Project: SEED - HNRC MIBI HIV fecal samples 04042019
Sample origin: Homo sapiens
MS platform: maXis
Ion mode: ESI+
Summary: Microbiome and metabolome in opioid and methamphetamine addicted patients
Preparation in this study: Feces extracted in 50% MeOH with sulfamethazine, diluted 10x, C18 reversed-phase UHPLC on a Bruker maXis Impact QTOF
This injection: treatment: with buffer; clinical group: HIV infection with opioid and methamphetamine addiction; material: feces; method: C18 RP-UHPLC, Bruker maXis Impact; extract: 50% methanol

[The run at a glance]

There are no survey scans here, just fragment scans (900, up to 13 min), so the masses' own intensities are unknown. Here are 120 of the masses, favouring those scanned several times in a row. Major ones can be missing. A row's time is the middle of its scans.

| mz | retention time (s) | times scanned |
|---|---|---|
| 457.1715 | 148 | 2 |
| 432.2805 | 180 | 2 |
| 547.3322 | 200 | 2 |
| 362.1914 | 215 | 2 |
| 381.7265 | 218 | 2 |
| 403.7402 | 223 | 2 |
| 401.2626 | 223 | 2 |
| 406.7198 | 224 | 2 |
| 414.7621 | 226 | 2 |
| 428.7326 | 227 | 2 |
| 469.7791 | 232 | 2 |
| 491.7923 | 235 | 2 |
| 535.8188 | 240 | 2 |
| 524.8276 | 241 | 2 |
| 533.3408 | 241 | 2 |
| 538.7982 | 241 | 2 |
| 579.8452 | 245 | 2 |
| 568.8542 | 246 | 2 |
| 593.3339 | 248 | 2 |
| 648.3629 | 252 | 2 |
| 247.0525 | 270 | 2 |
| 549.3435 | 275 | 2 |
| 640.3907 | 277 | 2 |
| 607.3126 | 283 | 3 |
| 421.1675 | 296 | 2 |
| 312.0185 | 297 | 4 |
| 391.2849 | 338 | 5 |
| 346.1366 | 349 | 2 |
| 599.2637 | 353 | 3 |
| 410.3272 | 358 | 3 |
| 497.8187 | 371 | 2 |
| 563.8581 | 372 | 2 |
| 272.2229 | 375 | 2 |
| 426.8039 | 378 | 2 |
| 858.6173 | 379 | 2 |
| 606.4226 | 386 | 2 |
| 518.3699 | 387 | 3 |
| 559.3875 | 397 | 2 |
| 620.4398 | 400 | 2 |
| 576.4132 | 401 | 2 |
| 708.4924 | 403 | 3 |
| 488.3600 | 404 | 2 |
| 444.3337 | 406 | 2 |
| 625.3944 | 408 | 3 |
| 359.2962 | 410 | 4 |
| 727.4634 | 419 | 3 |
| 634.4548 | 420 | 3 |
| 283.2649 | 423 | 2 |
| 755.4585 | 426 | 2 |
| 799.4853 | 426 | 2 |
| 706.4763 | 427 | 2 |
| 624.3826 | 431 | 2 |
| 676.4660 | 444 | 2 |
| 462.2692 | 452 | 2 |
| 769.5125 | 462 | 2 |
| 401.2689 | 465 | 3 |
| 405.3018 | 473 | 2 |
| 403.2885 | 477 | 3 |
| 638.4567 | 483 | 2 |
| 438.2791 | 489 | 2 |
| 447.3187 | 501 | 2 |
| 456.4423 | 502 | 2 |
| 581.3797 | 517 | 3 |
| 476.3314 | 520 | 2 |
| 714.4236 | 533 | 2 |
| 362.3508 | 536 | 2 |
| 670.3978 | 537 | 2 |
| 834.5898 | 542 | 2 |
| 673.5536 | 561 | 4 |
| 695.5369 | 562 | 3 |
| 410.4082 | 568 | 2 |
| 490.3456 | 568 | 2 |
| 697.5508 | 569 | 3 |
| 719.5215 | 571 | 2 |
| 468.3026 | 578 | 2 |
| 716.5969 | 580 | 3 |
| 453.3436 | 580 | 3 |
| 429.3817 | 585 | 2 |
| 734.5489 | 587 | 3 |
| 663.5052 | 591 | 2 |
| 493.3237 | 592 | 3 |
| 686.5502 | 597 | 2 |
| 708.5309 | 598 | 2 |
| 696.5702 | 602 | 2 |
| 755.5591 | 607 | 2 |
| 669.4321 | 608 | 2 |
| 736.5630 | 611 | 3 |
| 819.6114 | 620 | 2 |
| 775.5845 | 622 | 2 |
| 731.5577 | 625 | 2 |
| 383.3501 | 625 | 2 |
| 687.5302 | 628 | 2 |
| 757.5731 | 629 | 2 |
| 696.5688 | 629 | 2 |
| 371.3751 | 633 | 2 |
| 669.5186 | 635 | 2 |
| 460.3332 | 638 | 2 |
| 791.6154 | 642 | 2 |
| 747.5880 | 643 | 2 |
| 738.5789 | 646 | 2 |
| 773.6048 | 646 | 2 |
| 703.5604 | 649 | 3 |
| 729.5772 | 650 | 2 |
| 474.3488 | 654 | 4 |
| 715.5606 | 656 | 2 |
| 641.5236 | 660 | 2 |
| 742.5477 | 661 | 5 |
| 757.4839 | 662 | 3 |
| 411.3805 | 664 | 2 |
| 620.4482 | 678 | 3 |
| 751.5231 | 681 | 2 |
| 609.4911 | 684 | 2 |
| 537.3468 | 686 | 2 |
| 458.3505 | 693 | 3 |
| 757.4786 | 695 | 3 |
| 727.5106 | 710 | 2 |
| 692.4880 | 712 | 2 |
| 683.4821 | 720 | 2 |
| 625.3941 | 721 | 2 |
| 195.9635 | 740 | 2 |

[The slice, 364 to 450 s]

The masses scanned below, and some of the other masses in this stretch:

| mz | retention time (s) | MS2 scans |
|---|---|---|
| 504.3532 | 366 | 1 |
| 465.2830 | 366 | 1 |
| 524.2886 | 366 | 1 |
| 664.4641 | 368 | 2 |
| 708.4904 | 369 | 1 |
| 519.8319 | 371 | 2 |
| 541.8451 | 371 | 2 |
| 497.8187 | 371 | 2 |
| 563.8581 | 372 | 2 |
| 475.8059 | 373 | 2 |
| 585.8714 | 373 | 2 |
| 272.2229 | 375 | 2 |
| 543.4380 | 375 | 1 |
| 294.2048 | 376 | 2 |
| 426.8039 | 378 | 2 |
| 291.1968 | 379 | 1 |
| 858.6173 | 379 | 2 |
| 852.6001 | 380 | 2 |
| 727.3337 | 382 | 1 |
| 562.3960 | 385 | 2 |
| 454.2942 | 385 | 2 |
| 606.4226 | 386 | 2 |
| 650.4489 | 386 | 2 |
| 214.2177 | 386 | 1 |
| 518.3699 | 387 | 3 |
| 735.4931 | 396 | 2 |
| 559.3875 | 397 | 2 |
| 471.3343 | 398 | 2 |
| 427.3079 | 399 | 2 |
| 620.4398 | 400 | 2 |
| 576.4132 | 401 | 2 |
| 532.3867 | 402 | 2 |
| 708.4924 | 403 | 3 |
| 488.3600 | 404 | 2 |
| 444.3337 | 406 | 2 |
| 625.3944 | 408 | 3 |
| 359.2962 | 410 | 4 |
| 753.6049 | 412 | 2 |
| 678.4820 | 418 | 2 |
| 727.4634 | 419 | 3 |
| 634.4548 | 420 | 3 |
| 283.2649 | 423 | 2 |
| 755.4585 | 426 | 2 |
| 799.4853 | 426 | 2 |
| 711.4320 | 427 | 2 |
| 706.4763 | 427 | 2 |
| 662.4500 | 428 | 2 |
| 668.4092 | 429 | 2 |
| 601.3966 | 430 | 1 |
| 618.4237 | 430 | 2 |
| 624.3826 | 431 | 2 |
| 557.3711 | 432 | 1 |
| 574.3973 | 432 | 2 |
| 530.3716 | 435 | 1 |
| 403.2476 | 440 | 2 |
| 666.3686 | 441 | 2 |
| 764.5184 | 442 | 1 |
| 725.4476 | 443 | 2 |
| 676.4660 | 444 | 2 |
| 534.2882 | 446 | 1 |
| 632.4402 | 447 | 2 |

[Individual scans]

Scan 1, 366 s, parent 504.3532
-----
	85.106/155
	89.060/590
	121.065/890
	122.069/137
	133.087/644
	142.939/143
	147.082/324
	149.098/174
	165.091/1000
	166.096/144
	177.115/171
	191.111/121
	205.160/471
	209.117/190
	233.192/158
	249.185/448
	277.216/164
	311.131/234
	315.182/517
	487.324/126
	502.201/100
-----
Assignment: C26H50NO8+; most likely C26H46O8 as [M+NH4]+. No structure assigned. Confidence 0.93.
Peak formulas, by exact mass:
- 89.060 C4H9O2+
- 121.065 C8H9O+
- 133.087 C6H13O3+
- 147.082 C10H11O+
- 149.098 C10H13O+
- 165.091 C10H13O2+
- 177.115 C11H15NO+•
- 205.160 C14H21O+
- 209.117 C12H17O3+
- 233.192 C16H25O+
- 249.185 C16H25O2+
- 277.216 C18H29O2+
- 315.182 C16H27O6+ loss of C10H23NO2

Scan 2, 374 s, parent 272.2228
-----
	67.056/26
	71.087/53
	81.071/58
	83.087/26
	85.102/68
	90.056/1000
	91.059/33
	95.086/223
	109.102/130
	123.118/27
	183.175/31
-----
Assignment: The ion is C15H30NO3+. Confidence 1.00. Class: Carboxylic acids and derivatives.
Peak formulas, by exact mass:
- 85.102 C6H13+ loss of C9H17NO3
- 90.056 C3H8NO2+ loss of C12H22O
- 95.086 C7H11+ loss of C8H19NO3
- 109.102 C8H13+ loss of C7H17NO3

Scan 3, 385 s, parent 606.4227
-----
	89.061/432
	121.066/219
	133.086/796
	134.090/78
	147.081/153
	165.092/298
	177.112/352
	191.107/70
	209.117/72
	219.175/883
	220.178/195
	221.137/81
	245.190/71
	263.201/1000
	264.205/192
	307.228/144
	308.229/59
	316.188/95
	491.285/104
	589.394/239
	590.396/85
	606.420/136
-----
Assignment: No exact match. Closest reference: Nonoxynol-9, CCCCCCCCCc1ccc(OCCOCCOCCOCCOCCOCCOCCOCCOCCO)cc1 ([M+NH4]+ 634.4525), shifted by -28.0313 (-C2H4). Ion C31H60NO10+, neutral C31H56O10. The scaffold is a hypothesis.
Peak formulas, by exact mass:
- 121.066 C8H9O+
- 133.086 C6H13O3+
- 147.081 C10H11O+
- 165.092 C10H13O2+
- 177.112 C8H17O4+
- 191.107 C12H15O2+
- 219.175 C15H23O+
- 245.190 C17H25O+
- 263.201 C17H27O2+
- 307.228 C19H31O3+
- 491.285 C24H43O10+ loss of C7H17N
- 589.394 C31H57O10+ loss of NH3
- 606.420 C31H60NO10+ precursor

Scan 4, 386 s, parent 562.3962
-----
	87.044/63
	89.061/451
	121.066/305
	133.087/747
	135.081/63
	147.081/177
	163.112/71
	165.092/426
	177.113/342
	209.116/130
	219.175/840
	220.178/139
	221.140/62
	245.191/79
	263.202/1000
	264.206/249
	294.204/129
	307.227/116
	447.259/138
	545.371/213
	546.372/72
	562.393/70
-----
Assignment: C29H56NO9+; most likely C29H52O9 as [M+NH4]+. No structure assigned. Confidence 0.99. Class: Benzene and substituted derivatives.
Peak formulas, by exact mass:
- 87.044 C4H7O2+
- 89.061 C4H9O2+
- 121.066 C8H9O+
- 133.087 C6H13O3+
- 135.081 C9H11O+
- 147.081 C10H11O+
- 163.112 C11H15O+
- 165.092 C10H13O2+
- 177.113 C8H17O4+
- 219.175 C15H23O+
- 221.140 C10H21O5+
- 245.191 C17H25O+
- 263.202 C17H27O2+
- 307.227 C19H31O3+
- 447.259 C22H39O9+ loss of C7H17N
- 545.371 C29H53O9+ loss of NH3
- 562.393 C29H56NO9+ precursor

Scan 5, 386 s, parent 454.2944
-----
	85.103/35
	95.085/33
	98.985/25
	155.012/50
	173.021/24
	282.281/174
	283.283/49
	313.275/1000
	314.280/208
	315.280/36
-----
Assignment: Lipid: LPE 16:0 (C21H44NO7P, [M+H]+).
Peak formulas, by exact mass:
- 282.281 C18H36NO+ loss of C3H9O6P
- 313.275 C19H37O3+ loss of C2H8NO4P

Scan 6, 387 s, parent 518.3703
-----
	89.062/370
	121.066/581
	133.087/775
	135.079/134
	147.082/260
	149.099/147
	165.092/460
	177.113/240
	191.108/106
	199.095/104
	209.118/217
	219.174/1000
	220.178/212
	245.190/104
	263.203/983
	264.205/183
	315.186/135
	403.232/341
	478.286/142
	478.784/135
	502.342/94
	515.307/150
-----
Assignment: C27H52NO8+; most likely C27H48O8 as [M+NH4]+. No structure assigned. Confidence 0.98. Class: Benzene and substituted derivatives.
Peak formulas, by exact mass:
- 121.066 C8H9O+
- 147.082 C10H11O+
- 165.092 C10H13O2+
- 191.108 C12H15O2+
- 209.118 C12H17O3+
- 219.174 C15H23O+
- 245.190 C17H25O+
- 263.203 C17H27O2+
- 502.342 C26H48NO8+ loss of CH4

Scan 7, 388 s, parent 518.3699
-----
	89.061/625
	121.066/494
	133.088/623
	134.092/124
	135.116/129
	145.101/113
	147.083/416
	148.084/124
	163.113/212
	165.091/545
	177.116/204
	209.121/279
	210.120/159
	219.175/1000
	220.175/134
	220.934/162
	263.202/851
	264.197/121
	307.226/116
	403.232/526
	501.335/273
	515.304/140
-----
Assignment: The ion is C27H52NO8+. Confidence 0.99. Class: Benzene and substituted derivatives.
Peak formulas, by exact mass:
- 121.066 C8H9O+
- 135.116 C10H15+
- 165.091 C10H13O2+
- 177.116 C11H15NO+•
- 209.121 C15H15N+•
- 219.175 C15H23O+
- 263.202 C17H27O2+
- 264.197 C16H26NO2+
- 403.232 C20H35O8+ loss of C7H17N

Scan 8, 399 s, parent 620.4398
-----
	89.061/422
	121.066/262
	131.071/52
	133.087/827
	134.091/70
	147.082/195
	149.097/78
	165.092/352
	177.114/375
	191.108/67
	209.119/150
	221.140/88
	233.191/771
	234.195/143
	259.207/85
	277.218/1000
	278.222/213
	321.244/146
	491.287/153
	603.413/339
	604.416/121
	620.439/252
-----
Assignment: C32H62NO10+; most likely C32H58O10 as [M+NH4]+. No structure assigned. Confidence 0.97. Class: Benzene and substituted derivatives.
Peak formulas, by exact mass:
- 121.066 C8H9O+
- 131.071 C6H11O3+
- 133.087 C6H13O3+
- 147.082 C10H11O+
- 149.097 C10H13O+
- 165.092 C10H13O2+
- 177.114 C8H17O4+
- 191.108 C12H15O2+
- 209.119 C12H17O3+
- 221.140 C10H21O5+
- 233.191 C16H25O+
- 259.207 C18H27O+
- 277.218 C18H29O2+
- 321.244 C20H33O3+
- 491.287 C24H43O10+ loss of C8H19N
- 603.413 C32H59O10+ loss of NH3
- 620.439 C32H62NO10+ precursor
Candidates for C32H58O10 [M+NH4]+, with the chance of each:
- 0.44 Igepal CA, CC(C)(C)CC(C)(C)c1ccc(OCCOCCOCCOCCOCCOCCOCCOCCOCCO)cc1
- 0.14 CCCCCCCCc1ccc(OCCOCCOCCOCCOCCOCCOCCOCCOCCO)cc1
- 0.42 not listed

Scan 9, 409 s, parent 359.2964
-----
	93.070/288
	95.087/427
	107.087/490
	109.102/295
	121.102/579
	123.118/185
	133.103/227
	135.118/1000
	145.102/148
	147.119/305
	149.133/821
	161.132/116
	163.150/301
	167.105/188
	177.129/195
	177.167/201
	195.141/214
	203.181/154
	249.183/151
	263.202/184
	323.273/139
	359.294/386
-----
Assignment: Tentatively Lithocholic acid, CC(CCC(=O)O)C1CCC2C3CCC4CC(O)CCC4(C)C3CCC12C (C24H40O3, [M+H-H2O]+). Confidence 0.59. Class: Steroids and steroid derivatives.
Peak formulas, by exact mass:
- 93.070 C7H9+
- 95.087 C7H11+
- 107.087 C8H11+
- 109.102 C8H13+
- 121.102 C9H13+
- 123.118 C9H15+
- 135.118 C10H15+
- 145.102 C11H13+
- 149.133 C11H17+
- 203.181 C15H23+ loss of C9H16O2
- 263.202 C17H27O2+ loss of C7H12
- 323.273 C24H35+ loss of 2 H2O
- 359.294 C24H39O2+ precursor
Candidates for C24H40O3 [M+H-H2O]+, with the chance of each:
- 0.59 Lithocholic acid, CC(CCC(=O)O)C1CCC2C3CCC4CC(O)CCC4(C)C3CCC12C
- 0.04 CC(CCC(=O)O)C1CCC2C3CCC4CCCC(O)C4(C)C3CCC12C
- 0.03 7alpha-Hydroxy-5beta-cholan-24-oic Acid, CC(CCC(=O)O)C1CCC2C3C(O)CC4CCCCC4(C)C3CCC12C
- 0.34 not listed

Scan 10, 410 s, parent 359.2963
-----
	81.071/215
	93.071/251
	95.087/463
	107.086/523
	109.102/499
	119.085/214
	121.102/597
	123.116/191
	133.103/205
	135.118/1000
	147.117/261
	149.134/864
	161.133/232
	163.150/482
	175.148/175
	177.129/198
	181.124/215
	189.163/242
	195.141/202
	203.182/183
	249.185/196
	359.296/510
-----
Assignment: Tentatively Lithocholic acid, CC(CCC(=O)O)C1CCC2C3CCC4CC(O)CCC4(C)C3CCC12C (C24H40O3, [M+H-H2O]+). Confidence 0.59. Class: Steroids and steroid derivatives.
Peak formulas, by exact mass:
- 81.071 C6H9+
- 93.071 C7H9+
- 95.087 C7H11+
- 107.086 C8H11+
- 109.102 C8H13+
- 119.085 C9H11+
- 121.102 C9H13+
- 147.117 C11H15+
- 149.134 C11H17+
- 161.133 C12H17+ loss of C12H22O2
- 163.150 C12H19+ loss of C12H20O2
- 175.148 C13H19+ loss of C11H20O2
- 177.129 C12H17O+ loss of C12H22O
- 181.124 C11H17O2+ loss of C13H22
- 249.185 C16H25O2+ loss of C8H14
- 359.296 C24H39O2+ precursor
Candidates for C24H40O3 [M+H-H2O]+, with the chance of each:
- 0.59 Lithocholic acid, CC(CCC(=O)O)C1CCC2C3CCC4CC(O)CCC4(C)C3CCC12C
- 0.04 CC(CCC(=O)O)C1CCC2C3CCC4CCCC(O)C4(C)C3CCC12C
- 0.03 7alpha-Hydroxy-5beta-cholan-24-oic Acid, CC(CCC(=O)O)C1CCC2C3C(O)CC4CCCCC4(C)C3CCC12C
- 0.34 not listed

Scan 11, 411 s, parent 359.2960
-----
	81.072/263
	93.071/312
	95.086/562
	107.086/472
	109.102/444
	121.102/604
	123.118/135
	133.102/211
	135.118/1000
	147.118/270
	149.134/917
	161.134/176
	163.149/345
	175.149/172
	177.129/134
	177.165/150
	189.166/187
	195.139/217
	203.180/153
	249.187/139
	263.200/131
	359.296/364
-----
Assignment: The ion is C24H39O2+. Confidence 1.00. Class: Steroids and steroid derivatives.
Peak formulas, by exact mass:
- 93.071 C7H9+
- 95.086 C7H11+
- 107.086 C8H11+
- 109.102 C8H13+
- 121.102 C9H13+
- 133.102 C10H13+
- 135.118 C10H15+
- 147.118 C11H15+
- 149.134 C11H17+
- 161.134 C12H17+ loss of C12H22O2
- 163.149 C12H19+ loss of C12H20O2
- 175.149 C13H19+ loss of C11H20O2
- 177.129 C12H17O+ loss of C12H22O
- 177.165 C13H21+ loss of C11H18O2
- 195.139 C12H19O2+ loss of C12H20
- 203.180 C15H23+ loss of C9H16O2
- 249.187 C16H25O2+ loss of C8H14
- 263.200 C17H27O2+ loss of C7H12
- 359.296 C24H39O2+ precursor

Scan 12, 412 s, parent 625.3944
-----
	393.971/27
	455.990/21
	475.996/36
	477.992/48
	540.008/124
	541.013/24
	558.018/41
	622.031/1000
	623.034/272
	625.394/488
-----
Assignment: Ion formula probably C32H58NaO10+. This ion alone may not settle the call. Much of the strong signal is not assigned to this ion.

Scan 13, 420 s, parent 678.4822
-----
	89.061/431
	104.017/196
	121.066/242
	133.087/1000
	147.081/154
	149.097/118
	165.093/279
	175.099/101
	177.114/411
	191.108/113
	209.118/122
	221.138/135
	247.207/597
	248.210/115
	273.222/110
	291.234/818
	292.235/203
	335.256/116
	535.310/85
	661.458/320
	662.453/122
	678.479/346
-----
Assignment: [M+NH4]+ of C35H64O11; a weak lead is CCCCCCCCCc1ccc(OCCOCCOCCOCCOCCOCCOCCOCCOCCOCCO)cc1 or something close to it. Confidence 0.51.
Peak formulas, by exact mass:
- 89.061 C4H9O2+
- 121.066 C8H9O+
- 133.087 C6H13O3+
- 147.081 C10H11O+
- 149.097 C10H13O+
- 191.108 C12H15O2+
- 209.118 C12H17O3+
- 221.138 C10H21O5+
- 247.207 C17H27O+
- 273.222 C19H29O+
- 291.234 C19H31O2+
- 535.310 C26H47O11+ loss of C9H21N
- 661.458 C35H65O11+ loss of NH3
- 662.453 C34H64NO11+ loss of CH4
- 678.479 C35H68NO11+ precursor
Candidates for C35H64O11 [M+NH4]+, with the chance of each:
- 0.27 CCCCCCCCCc1ccc(OCCOCCOCCOCCOCCOCCOCCOCCOCCOCCO)cc1
- 0.16 CCCCCCC(C)(C)c1ccc(OCCOCCOCCOCCOCCOCCOCCOCCOCCOCCO)cc1
- 0.04 CC(C)CC(C)CC(C)c1ccc(OCCOCCOCCOCCOCCOCCOCCOCCOCCOCCO)cc1
- 0.53 not listed

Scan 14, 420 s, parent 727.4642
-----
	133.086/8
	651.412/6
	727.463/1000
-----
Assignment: C37H68NaO12+; most likely C37H68O12 as [M+Na]+. No structure assigned. This ion alone may not settle the call. Confidence 0.72.
Peak formulas, by exact mass:
- 133.086 C6H13O3+
- 727.463 C37H68NaO12+ precursor

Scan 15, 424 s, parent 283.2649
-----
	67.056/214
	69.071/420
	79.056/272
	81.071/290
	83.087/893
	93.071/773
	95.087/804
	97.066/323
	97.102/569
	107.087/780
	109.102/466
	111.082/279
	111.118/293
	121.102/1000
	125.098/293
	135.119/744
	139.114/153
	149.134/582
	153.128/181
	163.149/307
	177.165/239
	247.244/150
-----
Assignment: The ion is C18H35O2+. A better scan would help confirm this.

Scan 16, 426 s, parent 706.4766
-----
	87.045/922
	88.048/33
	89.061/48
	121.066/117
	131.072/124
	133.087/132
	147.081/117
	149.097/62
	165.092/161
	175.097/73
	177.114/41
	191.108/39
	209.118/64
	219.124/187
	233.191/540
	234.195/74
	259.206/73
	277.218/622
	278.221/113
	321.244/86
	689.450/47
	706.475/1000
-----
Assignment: C36H68NO12+; most likely C36H64O12 as [M+NH4]+. No structure assigned. A better scan would help confirm this. Confidence 0.91.
Peak formulas, by exact mass:
- 89.061 C4H9O2+
- 121.066 C8H9O+
- 133.087 C6H13O3+
- 147.081 C10H11O+
- 149.097 C10H13O+
- 165.092 C10H13O2+
- 175.097 C8H15O4+
- 177.114 C8H17O4+
- 191.108 C12H15O2+
- 209.118 C12H17O3+
- 219.124 C10H19O5+
- 233.191 C16H25O+
- 259.206 C18H27O+
- 277.218 C18H29O2+
- 321.244 C20H33O3+
- 689.450 C36H65O12+ loss of NH3
- 706.475 C36H68NO12+ precursor
Candidates for C36H64O12 [M+NH4]+, with the chance of each:
- 0.18 CCCCCCCCc1ccc(OCCOCCOCCOCCOCCOCCOCCOCCOCCOCCOC(C)=O)cc1
- 0.12 CC(=O)OCCOCCOCCOCCOCCOCCOCCOCCOCCOCCOc1ccc(C(C)(C)CC(C)(C)C)cc1 (in silico)
- 0.70 not listed

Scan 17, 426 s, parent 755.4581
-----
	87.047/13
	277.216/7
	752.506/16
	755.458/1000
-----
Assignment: The ion is C38H68NaO13+. This ion alone may not settle the call.

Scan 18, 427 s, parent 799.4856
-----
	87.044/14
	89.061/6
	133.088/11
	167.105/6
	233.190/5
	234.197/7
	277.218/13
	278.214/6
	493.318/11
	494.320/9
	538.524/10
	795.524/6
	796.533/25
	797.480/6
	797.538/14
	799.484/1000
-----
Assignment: Ion formula probably C40H72NaO14+. This ion alone may not settle the call.

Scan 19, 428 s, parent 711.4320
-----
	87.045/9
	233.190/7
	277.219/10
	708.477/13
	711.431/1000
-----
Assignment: Appears at about the same time as scan 16, and together they fit one molecule, C36H64O12, as [M+NH4]+ there and [M+Na]+ here. So this ion is probably C36H64NaO12+.

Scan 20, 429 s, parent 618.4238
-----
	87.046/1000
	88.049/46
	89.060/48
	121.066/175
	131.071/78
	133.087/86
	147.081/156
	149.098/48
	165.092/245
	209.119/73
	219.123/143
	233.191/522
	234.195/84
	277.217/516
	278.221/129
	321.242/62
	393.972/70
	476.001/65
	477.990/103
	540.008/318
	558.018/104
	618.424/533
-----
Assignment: The ion is C32H60NO10+. Confidence 0.98.
Peak formulas, by exact mass:
- 89.060 C4H9O2+
- 121.066 C8H9O+
- 131.071 C6H11O3+
- 133.087 C6H13O3+
- 147.081 C10H11O+
- 149.098 C10H13O+
- 165.092 C10H13O2+
- 209.119 C12H17O3+
- 219.123 C10H19O5+
- 233.191 C16H25O+
- 277.217 C18H29O2+
- 321.242 C20H33O3+
- 618.424 C32H60NO10+ precursor

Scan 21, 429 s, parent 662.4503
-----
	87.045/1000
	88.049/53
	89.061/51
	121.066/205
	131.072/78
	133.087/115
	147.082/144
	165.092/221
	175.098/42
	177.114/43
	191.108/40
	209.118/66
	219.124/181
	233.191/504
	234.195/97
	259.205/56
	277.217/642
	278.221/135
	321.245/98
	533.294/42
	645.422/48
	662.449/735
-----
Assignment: [M+NH4]+ of C34H60O11; a weak lead is CCCCCCCCc1ccc(OCCOCCOCCOCCOCCOCCOCCOCCOCCOC(C)=O)cc1 or something close to it. Confidence 0.52.
Peak formulas, by exact mass:
- 87.045 C4H7O2+
- 131.072 C6H11O3+
- 133.087 C6H13O3+
- 147.082 C10H11O+
- 165.092 C10H13O2+
- 175.098 C8H15O4+
- 177.114 C8H17O4+
- 191.108 C12H15O2+
- 209.118 C12H17O3+
- 219.124 C10H19O5+
- 233.191 C16H25O+
- 259.205 C18H27O+
- 277.217 C18H29O2+
- 321.245 C20H33O3+
- 533.294 C26H45O11+ loss of C8H19N
- 645.422 C34H61O11+ loss of NH3
- 662.449 C34H64NO11+ precursor
Candidates for C34H60O11 [M+NH4]+, with the chance of each:
- 0.22 CCCCCCCCc1ccc(OCCOCCOCCOCCOCCOCCOCCOCCOCCOC(C)=O)cc1
- 0.06 CC(=O)OCCOCCOCCOCCOCCOCCOCCOCCOCCOc1ccc(C(C)(C)CC(C)(C)C)cc1 (in silico)
- 0.72 not listed

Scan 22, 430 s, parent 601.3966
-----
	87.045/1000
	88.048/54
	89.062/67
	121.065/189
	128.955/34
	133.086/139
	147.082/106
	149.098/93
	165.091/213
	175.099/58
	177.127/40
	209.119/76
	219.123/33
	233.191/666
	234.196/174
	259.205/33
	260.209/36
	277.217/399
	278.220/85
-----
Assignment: Tentatively CCCCCCCCc1ccc(OCCOCCOCCOCCOCCOCCOCCOCCOC(C)=O)cc1 (C32H56O10, [M+H]+). Confidence 0.62. Class: Phenol ethers.
Peak formulas, by exact mass:
- 87.045 C4H7O2+
- 121.065 C8H9O+
- 133.086 C6H13O3+
- 147.082 C10H11O+
- 165.091 C10H13O2+
- 209.119 C12H17O3+
- 233.191 C16H25O+
- 277.217 C18H29O2+
Candidates for C32H56O10 [M+H]+, with the chance of each:
- 0.62 CCCCCCCCc1ccc(OCCOCCOCCOCCOCCOCCOCCOCCOC(C)=O)cc1
- 0.03 CCCCCCCCc1ccc(OCCOCCOCCOCCOCCOCCOCCOCCC(=O)OC)cc1
- 0.35 not listed

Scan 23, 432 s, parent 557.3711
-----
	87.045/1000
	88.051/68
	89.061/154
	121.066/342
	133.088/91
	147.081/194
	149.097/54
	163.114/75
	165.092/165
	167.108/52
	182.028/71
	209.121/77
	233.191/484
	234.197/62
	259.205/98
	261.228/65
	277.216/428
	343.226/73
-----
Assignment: Tentatively CCCCCCCCc1ccc(OCCOCCOCCOCCOCCOCCOCCOC(C)=O)cc1 (C30H52O9, [M+H]+). Confidence 0.61. Class: Phenol ethers.
Peak formulas, by exact mass:
- 87.045 C4H7O2+
- 121.066 C8H9O+
- 147.081 C10H11O+
- 149.097 C10H13O+
- 165.092 C10H13O2+
- 167.108 C10H15O2+
- 233.191 C16H25O+
- 277.216 C18H29O2+
Candidates for C30H52O9 [M+H]+, with the chance of each:
- 0.61 CCCCCCCCc1ccc(OCCOCCOCCOCCOCCOCCOCCOC(C)=O)cc1
- 0.39 not listed

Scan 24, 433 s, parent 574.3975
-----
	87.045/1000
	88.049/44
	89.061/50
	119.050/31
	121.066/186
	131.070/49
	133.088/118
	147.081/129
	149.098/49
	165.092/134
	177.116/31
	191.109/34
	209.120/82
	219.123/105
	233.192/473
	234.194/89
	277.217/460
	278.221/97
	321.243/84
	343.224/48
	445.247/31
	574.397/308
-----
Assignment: Appears at about the same time as scan 23, and the two masses fit one molecule, C30H52O9, as [M+H]+ there and [M+NH4]+ here. So this ion is probably C30H56NO9+.
Peak formulas, by exact mass:
- 87.045 C4H7O2+
- 89.061 C4H9O2+
- 121.066 C8H9O+
- 131.070 C6H11O3+
- 147.081 C10H11O+
- 149.098 C10H13O+
- 165.092 C10H13O2+
- 219.123 C10H19O5+
- 233.192 C16H25O+
- 277.217 C18H29O2+
- 321.243 C20H33O3+
- 574.397 C30H56NO9+ precursor
Candidates for C30H52O9 [M+NH4]+, with the chance of each:
- 0.16 CC(=O)OCCOCCOCCOCCOCCOCCOCCOc1ccc(C(C)(C)CC(C)(C)C)cc1 (in silico)
- 0.15 CCCCCCCCc1ccc(OCCOCCOCCOCCOCCOCCOCCOC(C)=O)cc1
- 0.04 CCCCCCCCc1ccc(OCCOCCOCCOCCOCCOCCOCCOCC=O)cc1
- 0.65 not listed

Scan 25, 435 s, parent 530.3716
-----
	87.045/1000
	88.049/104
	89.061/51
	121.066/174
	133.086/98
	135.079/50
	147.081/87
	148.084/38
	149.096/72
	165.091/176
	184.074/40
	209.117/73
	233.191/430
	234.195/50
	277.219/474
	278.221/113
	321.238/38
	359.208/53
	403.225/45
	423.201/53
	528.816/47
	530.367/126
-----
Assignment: C28H52NO8+; most likely C28H48O8 as [M+NH4]+. No structure assigned. Confidence 0.96.
Peak formulas, by exact mass:
- 87.045 C4H7O2+
- 121.066 C8H9O+
- 147.081 C10H11O+
- 149.096 C10H13O+
- 209.117 C12H17O3+
- 233.191 C16H25O+
- 277.219 C18H29O2+
- 359.208 C18H31O7+ loss of C10H21NO
- 530.367 C28H52NO8+ precursor
Candidates for C28H48O8 [M+NH4]+, with the chance of each:
- 0.27 CCCCCCCCc1ccc(OCCOCCOCCOCCOCCOCCOC(C)=O)cc1
- 0.73 not listed

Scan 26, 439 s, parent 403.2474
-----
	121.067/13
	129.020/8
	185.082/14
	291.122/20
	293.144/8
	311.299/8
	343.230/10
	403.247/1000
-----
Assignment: C22H36NaO5+; most likely C22H36O5 as [M+Na]+. No structure assigned. Confidence 0.91.
Peak formulas, by exact mass:
- 129.020 C5H5O4+
- 185.082 C9H13O4+
- 291.122 C14H20NaO5+ loss of C8H16
- 343.230 C22H31O3+
- 403.247 C22H36NaO5+ precursor

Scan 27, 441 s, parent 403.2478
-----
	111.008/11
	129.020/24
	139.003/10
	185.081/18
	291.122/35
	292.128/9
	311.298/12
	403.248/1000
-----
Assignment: Ion formula probably C22H36NaO5+. Confidence 0.67.
Peak formulas, by exact mass:
- 111.008 C5H3O3+
- 185.081 C9H13O4+
- 291.122 C14H20NaO5+ loss of C8H16
- 403.248 C22H36NaO5+ precursor
Candidates for C22H36O5 [M+Na]+, with the chance of each:
- 0.21 dioctyl furan-2,5-dicarboxylate, CCCCCCCCOC(=O)c1ccc(C(=O)OCCCCCCCC)o1
- 0.10 bis(2-ethylhexyl) furan-2,5-dicarboxylate, CCCCC(CC)COC(=O)c1ccc(C(=O)OCC(CC)CCCC)o1
- 0.06 bis(2-ethylhexyl) furan-2,4-dicarboxylate, CCCCC(CC)COC(=O)c1coc(C(=O)OCC(CC)CCCC)c1
- 0.05 bis(2-ethylhexyl) furan-3,4-dicarboxylate, CCCCC(CC)COC(=O)c1cocc1C(=O)OCC(CC)CCCC
- 0.04 dioctyl furan-3,4-dicarboxylate, CCCCCCCCOC(=O)c1cocc1C(=O)OCCCCCCCC
- 0.54 not listed

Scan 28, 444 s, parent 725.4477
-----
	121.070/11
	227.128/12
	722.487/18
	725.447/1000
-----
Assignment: The ion is C37H66NaO12+. This ion alone may not settle the call.

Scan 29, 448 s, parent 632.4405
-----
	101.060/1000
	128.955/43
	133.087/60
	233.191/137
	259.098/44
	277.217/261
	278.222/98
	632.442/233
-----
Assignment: C33H62NO10+; most likely C33H58O10 as [M+NH4]+. No structure assigned. Confidence 0.96.
Peak formulas, by exact mass:
- 101.060 C5H9O2+
- 133.087 C6H13O3+
- 233.191 C16H25O+
- 259.098 C15H15O4+
- 277.217 C18H29O2+
- 632.442 C33H62NO10+ precursor
Candidates for C33H58O10 [M+NH4]+, with the chance of each:
- 0.08 CCC(=O)OCCOCCOCCOCCOCCOCCOCCOCCOc1ccc(C(C)(C)CC(C)(C)C)cc1 (in silico)
- 0.03 CCCCCCCCc1ccc(OCCOCCOCCOCCOCCOCCOCCOCCC(=O)OCC)cc1
- 0.89 not listed

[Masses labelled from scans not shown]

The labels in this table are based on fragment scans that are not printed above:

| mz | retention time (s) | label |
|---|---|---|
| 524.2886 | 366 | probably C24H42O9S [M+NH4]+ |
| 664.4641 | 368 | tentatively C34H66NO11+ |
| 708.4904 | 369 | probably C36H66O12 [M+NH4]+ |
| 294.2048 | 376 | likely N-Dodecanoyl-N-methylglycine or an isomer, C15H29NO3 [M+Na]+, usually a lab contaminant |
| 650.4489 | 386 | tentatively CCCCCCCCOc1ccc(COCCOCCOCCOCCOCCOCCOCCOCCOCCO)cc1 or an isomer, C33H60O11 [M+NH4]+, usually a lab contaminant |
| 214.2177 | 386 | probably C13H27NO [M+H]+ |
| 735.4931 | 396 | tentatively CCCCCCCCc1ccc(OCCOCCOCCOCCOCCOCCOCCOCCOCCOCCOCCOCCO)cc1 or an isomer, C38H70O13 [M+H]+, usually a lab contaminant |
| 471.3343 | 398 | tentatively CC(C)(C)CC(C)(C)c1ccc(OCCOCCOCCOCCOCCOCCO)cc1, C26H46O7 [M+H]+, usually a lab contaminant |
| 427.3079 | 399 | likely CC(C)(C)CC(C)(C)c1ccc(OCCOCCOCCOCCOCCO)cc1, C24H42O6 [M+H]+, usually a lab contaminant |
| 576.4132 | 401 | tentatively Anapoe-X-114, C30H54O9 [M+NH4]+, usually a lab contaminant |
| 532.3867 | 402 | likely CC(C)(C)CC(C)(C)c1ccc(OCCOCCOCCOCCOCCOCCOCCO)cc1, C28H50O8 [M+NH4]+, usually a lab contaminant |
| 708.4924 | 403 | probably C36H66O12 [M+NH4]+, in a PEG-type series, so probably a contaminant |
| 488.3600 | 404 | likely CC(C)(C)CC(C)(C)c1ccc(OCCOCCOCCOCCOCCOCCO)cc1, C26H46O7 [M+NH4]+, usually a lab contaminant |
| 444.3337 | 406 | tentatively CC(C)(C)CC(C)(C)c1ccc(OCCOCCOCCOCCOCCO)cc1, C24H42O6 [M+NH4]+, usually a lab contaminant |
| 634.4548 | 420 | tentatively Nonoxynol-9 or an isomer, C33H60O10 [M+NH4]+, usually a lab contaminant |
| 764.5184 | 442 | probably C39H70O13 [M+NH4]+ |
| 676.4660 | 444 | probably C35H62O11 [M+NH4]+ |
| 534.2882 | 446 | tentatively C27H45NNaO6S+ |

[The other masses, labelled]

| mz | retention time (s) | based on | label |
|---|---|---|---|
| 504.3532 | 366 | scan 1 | probably C26H46O8 [M+NH4]+ |
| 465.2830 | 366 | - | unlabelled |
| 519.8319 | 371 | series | likely a PEG-type polymer or detergent, in a series with steps of C2H4O |
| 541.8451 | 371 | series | likely a PEG-type polymer or detergent, in a series with steps of C2H4O |
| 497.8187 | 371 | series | likely a PEG-type polymer or detergent, in a series with steps of C2H4O |
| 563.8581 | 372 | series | likely a PEG-type polymer or detergent, in a series with steps of C2H4O |
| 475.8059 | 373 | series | likely a PEG-type polymer or detergent, in a series with steps of C2H4O |
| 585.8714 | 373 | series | likely a PEG-type polymer or detergent, in a series with steps of C2H4O |
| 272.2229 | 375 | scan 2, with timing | probably [M+H]+ of the molecule that gives 294.2048 (likely N-Dodecanoyl-N-methylglycine or an isomer), usually a lab contaminant |
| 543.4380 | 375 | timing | probably [2M+H]+ of the molecule that gives 294.2048 (likely N-Dodecanoyl-N-methylglycine or an isomer), usually a lab contaminant |
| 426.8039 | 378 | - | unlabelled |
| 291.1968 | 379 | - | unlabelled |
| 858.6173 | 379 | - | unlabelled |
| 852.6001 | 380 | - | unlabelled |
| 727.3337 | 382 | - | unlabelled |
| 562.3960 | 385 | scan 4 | probably C29H52O9 [M+NH4]+, in a PEG-type series, so probably a contaminant |
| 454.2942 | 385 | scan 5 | LPE 16:0, C21H44NO7P [M+H]+ |
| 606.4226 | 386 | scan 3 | probably C31H56O10 [M+NH4]+, in a PEG-type series, so probably a contaminant |
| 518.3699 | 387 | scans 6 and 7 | probably C27H48O8 [M+NH4]+, in a PEG-type series, so probably a contaminant |
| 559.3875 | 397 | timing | probably [M+H]+ of the molecule that gives 576.4132 (tentatively Anapoe-X-114), usually a lab contaminant |
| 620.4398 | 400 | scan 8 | probably C32H58O10 [M+NH4]+, in a PEG-type series, so probably a contaminant |
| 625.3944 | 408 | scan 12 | tentatively C32H58NaO10+ (the spectrum may be mixed) |
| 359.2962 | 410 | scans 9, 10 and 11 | tentatively Lithocholic acid, C24H40O3 [M+H-H2O]+ |
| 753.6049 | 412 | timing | probably [2M+H]+ of the molecule that gives 359.2962 (tentatively Lithocholic acid) |
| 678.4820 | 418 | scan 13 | tentatively CCCCCCCCCc1ccc(OCCOCCOCCOCCOCCOCCOCCOCCOCCOCCO)cc1 or an isomer, C35H64O11 [M+NH4]+, usually a lab contaminant |
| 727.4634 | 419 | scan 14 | probably C37H68O12 [M+Na]+ |
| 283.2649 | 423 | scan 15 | probably C18H35O2+ |
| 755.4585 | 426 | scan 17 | probably C38H68NaO13+ |
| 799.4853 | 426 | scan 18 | tentatively C40H72NaO14+ |
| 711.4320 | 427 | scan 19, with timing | probably [M+Na]+ of the molecule that gives 706.4763 (C36H64O12), in a PEG-type series, so probably a contaminant |
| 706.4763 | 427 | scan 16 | probably C36H64O12 [M+NH4]+, in a PEG-type series, so probably a contaminant |
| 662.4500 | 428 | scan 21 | tentatively CCCCCCCCc1ccc(OCCOCCOCCOCCOCCOCCOCCOCCOCCOC(C)=O)cc1 or an isomer, C34H60O11 [M+NH4]+, usually a lab contaminant |
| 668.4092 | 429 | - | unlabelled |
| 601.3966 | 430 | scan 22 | tentatively CCCCCCCCc1ccc(OCCOCCOCCOCCOCCOCCOCCOCCOC(C)=O)cc1, C32H56O10 [M+H]+, usually a lab contaminant |
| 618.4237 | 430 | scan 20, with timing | probably [M+NH4]+ of the molecule that gives 601.3966 (C32H56O10), usually a lab contaminant |
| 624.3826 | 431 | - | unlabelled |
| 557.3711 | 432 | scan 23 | tentatively CCCCCCCCc1ccc(OCCOCCOCCOCCOCCOCCOCCOC(C)=O)cc1, C30H52O9 [M+H]+, usually a lab contaminant |
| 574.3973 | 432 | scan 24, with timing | probably [M+NH4]+ of the molecule that gives 557.3711 (C30H52O9), usually a lab contaminant |
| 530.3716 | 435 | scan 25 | probably C28H48O8 [M+NH4]+, in a PEG-type series, so probably a contaminant |
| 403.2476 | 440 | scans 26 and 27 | probably C22H36O5 [M+Na]+ |
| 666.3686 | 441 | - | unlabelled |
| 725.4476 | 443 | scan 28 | probably C37H66NaO12+ |
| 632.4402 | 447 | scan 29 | probably C33H58O10 [M+NH4]+ |

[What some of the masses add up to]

- At 376 s, 3 masses probably come from one molecule, likely N-Dodecanoyl-N-methylglycine or an isomer (C15H29NO3), usually a lab contaminant: 294.2048 [M+Na]+, 272.2229 [M+H]+ and 543.4380 [2M+H]+.
- At 401 s, 2 masses probably come from one molecule, tentatively Anapoe-X-114 (C30H54O9), usually a lab contaminant: 576.4132 [M+NH4]+ and 559.3875 [M+H]+.
- At 410 s, 2 masses probably come from one molecule, tentatively Lithocholic acid (C24H40O3): 359.2962 [M+H-H2O]+ and 753.6049 [2M+H]+.
- At 427 s, 2 masses probably come from one molecule, C36H64O12, in a PEG-type series, so probably a contaminant: 706.4763 [M+NH4]+ and 711.4320 [M+Na]+.
- At 430 s, 2 masses probably come from one molecule, tentatively CCCCCCCCc1ccc(OCCOCCOCCOCCOCCOCCOCCOCCOC(C)=O)cc1 (C32H56O10), usually a lab contaminant: 601.3966 [M+H]+ and 618.4237 [M+NH4]+.
- At 432 s, 2 masses probably come from one molecule, tentatively CCCCCCCCc1ccc(OCCOCCOCCOCCOCCOCCOCCOC(C)=O)cc1 (C30H52O9), usually a lab contaminant: 557.3711 [M+H]+ and 574.3973 [M+NH4]+.